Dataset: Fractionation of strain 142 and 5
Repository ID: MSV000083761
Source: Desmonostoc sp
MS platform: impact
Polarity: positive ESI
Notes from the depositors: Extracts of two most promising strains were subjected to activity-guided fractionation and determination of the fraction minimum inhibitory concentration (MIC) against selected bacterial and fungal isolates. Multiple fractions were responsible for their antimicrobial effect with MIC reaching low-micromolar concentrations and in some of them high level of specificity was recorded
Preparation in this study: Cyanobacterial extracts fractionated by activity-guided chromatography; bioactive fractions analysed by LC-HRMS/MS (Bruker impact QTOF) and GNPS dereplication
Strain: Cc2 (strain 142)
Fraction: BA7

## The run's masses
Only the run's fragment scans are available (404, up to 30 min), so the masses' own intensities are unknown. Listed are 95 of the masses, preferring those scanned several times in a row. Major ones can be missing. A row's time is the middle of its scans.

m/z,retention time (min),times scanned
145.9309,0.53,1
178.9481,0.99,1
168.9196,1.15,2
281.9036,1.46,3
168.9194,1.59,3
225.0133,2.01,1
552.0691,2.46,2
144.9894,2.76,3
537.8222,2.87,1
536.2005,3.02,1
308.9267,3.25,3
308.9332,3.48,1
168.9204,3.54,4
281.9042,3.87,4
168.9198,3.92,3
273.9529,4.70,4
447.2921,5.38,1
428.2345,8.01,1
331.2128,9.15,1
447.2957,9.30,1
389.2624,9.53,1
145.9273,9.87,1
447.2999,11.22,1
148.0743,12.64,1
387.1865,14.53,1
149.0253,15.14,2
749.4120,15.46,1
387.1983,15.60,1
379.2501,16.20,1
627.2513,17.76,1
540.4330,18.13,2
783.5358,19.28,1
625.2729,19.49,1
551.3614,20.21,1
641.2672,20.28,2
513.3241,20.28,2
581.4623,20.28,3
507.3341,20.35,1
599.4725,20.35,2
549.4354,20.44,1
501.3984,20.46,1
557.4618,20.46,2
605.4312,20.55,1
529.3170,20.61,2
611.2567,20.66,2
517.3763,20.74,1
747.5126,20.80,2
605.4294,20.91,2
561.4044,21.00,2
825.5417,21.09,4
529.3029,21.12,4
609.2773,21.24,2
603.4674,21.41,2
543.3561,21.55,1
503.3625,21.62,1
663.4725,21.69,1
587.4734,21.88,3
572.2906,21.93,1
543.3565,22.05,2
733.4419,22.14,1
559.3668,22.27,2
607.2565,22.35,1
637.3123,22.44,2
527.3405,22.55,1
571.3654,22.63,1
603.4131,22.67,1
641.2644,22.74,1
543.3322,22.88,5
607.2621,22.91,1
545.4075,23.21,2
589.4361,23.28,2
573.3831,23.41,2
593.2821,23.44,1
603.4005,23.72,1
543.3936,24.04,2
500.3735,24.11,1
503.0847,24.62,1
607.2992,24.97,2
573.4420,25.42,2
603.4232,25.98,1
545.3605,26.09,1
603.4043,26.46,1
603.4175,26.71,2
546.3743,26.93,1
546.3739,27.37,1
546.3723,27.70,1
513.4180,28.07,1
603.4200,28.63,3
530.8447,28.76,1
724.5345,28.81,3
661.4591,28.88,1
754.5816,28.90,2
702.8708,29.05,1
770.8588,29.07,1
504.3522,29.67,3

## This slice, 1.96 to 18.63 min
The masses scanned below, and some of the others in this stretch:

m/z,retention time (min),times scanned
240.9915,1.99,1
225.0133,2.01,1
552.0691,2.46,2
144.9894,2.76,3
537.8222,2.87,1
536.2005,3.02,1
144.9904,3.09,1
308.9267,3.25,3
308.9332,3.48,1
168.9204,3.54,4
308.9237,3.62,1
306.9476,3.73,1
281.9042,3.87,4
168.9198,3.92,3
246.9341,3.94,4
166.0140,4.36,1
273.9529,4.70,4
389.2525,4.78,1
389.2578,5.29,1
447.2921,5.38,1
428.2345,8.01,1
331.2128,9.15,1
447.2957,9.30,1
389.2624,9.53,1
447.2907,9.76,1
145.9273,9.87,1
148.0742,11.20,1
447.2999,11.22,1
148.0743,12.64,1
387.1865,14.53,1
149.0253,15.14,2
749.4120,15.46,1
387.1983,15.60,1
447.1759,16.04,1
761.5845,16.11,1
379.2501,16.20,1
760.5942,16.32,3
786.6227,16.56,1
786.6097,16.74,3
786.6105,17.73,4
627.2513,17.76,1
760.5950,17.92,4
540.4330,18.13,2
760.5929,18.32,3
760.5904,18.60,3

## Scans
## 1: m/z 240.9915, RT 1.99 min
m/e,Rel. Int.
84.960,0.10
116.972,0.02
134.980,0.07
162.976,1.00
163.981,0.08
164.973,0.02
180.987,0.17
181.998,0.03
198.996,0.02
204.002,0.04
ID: Likely inorganic or metal-containing ion.

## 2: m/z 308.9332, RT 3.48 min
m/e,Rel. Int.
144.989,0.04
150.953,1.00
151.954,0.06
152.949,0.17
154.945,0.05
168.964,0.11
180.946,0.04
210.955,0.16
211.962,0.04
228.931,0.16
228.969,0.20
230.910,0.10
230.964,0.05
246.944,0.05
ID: Likely inorganic or metal-containing ion.

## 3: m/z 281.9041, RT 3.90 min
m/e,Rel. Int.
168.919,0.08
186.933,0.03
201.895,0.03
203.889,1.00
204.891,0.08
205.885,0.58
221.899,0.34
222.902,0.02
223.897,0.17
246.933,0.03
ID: Likely inorganic or metal-containing ion.

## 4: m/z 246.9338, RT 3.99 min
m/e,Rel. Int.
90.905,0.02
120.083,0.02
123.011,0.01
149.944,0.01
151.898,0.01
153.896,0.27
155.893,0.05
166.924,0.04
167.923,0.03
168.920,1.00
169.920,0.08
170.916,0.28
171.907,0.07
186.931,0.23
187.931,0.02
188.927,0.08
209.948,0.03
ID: Likely inorganic or metal-containing ion.

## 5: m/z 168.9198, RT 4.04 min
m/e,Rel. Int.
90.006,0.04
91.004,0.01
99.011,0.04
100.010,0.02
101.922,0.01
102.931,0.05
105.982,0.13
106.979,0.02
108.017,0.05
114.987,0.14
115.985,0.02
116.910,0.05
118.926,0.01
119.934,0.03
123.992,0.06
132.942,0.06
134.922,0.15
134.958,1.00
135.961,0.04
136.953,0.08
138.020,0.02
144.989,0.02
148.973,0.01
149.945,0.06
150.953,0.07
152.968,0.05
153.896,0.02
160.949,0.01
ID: Likely inorganic or metal-containing ion.

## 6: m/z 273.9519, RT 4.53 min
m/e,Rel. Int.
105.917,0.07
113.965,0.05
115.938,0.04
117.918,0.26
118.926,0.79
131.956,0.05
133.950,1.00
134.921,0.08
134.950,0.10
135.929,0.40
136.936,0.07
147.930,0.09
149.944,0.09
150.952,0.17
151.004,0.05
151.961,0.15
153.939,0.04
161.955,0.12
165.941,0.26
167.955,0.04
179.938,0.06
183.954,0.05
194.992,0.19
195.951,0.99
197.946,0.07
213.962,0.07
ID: Likely inorganic or metal-containing ion.

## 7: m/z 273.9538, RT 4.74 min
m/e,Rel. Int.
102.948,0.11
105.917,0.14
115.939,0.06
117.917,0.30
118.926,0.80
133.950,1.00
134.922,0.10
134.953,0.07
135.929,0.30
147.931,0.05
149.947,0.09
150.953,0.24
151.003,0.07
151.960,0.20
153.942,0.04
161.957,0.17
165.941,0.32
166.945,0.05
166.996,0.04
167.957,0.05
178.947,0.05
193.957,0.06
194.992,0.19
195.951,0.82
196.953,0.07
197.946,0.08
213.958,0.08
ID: Likely inorganic or metal-containing ion.

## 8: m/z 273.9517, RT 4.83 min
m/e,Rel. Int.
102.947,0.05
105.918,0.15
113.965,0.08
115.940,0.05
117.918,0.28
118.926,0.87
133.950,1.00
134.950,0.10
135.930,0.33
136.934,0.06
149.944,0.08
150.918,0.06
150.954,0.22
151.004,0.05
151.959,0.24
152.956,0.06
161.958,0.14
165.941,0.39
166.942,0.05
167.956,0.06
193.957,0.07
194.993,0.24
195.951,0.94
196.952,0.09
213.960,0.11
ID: Likely inorganic or metal-containing ion.

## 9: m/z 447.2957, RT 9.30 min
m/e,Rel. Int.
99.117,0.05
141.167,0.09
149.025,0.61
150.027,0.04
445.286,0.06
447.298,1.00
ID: Fragments with one fitting formula: 141.167 C10H21+, 99.117 C7H15+. No formula scored well. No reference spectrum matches.

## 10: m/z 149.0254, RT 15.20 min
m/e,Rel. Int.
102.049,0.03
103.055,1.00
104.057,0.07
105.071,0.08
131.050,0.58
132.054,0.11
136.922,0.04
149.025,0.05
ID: Ion formula probably C8H5O3+. Some main peaks are unassigned, so the spectrum may be mixed.

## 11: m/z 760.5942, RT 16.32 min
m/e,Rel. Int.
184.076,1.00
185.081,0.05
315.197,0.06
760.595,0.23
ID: C42H83NO8P+; most likely C42H82NO8P as [M+H]+. No structure assigned. Likely class: Glycerophospholipids.

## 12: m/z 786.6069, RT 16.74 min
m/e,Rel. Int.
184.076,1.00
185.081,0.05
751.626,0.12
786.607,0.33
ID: Ion formula probably C44H85NO8P+. Likely class: Glycerophospholipids.

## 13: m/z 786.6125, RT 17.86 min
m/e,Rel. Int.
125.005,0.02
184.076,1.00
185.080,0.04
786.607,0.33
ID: The ion is C44H85NO8P+. Likely class: Glycerophospholipids.

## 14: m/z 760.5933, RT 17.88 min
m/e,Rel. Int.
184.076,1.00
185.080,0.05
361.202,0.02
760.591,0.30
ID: C42H83NO8P+; most likely C42H82NO8P as [M+H]+. No structure assigned. Likely class: Glycerophospholipids.

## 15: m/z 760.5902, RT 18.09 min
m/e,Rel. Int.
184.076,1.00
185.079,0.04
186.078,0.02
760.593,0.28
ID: C42H83NO8P+; most likely C42H82NO8P as [M+H]+. No structure assigned. Likely class: Glycerophospholipids. This scan alone may not settle the call.

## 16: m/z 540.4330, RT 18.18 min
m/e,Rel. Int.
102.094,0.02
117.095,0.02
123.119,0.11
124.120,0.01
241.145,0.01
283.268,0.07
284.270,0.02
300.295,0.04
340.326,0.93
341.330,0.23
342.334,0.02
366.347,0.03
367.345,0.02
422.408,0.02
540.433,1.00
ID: C31H58NO6+; most likely C31H57NO6 as [M+H]+. No structure assigned. Likely class: Fatty Acyls.
Chance of each structure for C31H57NO6 [M+H]+:
- CCCCCCCCCCCCCCCC(=O)OCCN1C(C)(C)CC(OC(=O)CCC(=O)O)CC1(C)C (in silico) (0.23)
- something else (0.77)
Fragment ions:
- 540.433 precursor
- 340.326 C21H42NO2+
- 300.295 C18H38NO2+
- 283.268 C18H35O2+
- 123.119 C9H15+

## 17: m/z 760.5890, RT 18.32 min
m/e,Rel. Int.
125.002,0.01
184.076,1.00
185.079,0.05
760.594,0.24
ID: C42H83NO8P+; most likely C42H82NO8P as [M+H]+. No structure assigned. Likely class: Glycerophospholipids.

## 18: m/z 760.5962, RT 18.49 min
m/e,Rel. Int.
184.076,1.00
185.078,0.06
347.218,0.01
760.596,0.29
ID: Probably PC 34:1, C42H82NO8P, as [M+H]+.

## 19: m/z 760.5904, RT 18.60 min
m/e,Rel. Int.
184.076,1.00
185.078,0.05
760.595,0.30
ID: C42H83NO8P+; most likely C42H82NO8P as [M+H]+. No structure assigned. This scan alone may not settle the call.

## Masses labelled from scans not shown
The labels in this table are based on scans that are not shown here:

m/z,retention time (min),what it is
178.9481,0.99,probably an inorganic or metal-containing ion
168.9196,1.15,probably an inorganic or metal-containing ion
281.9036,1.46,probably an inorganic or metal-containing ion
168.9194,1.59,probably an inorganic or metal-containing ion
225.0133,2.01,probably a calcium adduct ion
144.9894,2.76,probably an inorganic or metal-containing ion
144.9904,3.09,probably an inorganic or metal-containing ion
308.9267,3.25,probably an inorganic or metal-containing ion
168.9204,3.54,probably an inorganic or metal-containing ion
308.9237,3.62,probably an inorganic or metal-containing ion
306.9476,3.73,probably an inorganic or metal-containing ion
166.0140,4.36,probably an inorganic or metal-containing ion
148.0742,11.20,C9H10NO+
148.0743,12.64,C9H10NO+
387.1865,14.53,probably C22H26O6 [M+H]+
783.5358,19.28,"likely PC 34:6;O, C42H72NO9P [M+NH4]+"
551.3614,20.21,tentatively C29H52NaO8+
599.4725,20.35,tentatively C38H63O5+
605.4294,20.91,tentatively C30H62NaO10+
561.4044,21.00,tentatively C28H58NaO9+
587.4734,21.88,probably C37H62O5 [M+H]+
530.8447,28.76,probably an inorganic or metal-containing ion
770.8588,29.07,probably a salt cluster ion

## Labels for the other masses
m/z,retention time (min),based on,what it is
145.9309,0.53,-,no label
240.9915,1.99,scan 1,probably an inorganic or metal-containing ion
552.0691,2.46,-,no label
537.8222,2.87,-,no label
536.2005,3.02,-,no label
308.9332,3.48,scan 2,probably an inorganic or metal-containing ion
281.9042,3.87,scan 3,probably an inorganic or metal-containing ion
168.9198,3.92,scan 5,probably an inorganic or metal-containing ion
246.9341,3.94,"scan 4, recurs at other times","probably an inorganic or metal-containing ion (perhaps background, or a peak's tail)"
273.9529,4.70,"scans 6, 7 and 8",probably an inorganic or metal-containing ion
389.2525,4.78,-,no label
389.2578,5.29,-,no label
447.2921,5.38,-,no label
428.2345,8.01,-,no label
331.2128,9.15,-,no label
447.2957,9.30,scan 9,no label
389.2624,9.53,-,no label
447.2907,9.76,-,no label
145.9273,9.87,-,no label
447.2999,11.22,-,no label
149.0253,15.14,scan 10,tentatively C8H5O3+ (the spectrum may be mixed)
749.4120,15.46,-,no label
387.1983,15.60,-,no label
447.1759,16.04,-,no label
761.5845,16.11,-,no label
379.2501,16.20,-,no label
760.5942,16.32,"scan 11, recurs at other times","probably C42H82NO8P [M+H]+ (perhaps background, or a peak's tail)"
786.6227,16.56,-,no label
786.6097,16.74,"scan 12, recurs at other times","tentatively C44H85NO8P+ (perhaps background, or a peak's tail)"
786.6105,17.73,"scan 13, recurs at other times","C44H85NO8P+ (perhaps background, or a peak's tail)"
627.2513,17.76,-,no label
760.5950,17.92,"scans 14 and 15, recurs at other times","probably C42H82NO8P [M+H]+ (perhaps background, or a peak's tail)"
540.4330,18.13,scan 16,probably C31H57NO6 [M+H]+
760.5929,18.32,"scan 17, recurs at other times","probably C42H82NO8P [M+H]+ (perhaps background, or a peak's tail)"
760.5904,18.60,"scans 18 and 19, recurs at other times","likely PC 34:1, C42H82NO8P [M+H]+ (perhaps background, or a peak's tail)"
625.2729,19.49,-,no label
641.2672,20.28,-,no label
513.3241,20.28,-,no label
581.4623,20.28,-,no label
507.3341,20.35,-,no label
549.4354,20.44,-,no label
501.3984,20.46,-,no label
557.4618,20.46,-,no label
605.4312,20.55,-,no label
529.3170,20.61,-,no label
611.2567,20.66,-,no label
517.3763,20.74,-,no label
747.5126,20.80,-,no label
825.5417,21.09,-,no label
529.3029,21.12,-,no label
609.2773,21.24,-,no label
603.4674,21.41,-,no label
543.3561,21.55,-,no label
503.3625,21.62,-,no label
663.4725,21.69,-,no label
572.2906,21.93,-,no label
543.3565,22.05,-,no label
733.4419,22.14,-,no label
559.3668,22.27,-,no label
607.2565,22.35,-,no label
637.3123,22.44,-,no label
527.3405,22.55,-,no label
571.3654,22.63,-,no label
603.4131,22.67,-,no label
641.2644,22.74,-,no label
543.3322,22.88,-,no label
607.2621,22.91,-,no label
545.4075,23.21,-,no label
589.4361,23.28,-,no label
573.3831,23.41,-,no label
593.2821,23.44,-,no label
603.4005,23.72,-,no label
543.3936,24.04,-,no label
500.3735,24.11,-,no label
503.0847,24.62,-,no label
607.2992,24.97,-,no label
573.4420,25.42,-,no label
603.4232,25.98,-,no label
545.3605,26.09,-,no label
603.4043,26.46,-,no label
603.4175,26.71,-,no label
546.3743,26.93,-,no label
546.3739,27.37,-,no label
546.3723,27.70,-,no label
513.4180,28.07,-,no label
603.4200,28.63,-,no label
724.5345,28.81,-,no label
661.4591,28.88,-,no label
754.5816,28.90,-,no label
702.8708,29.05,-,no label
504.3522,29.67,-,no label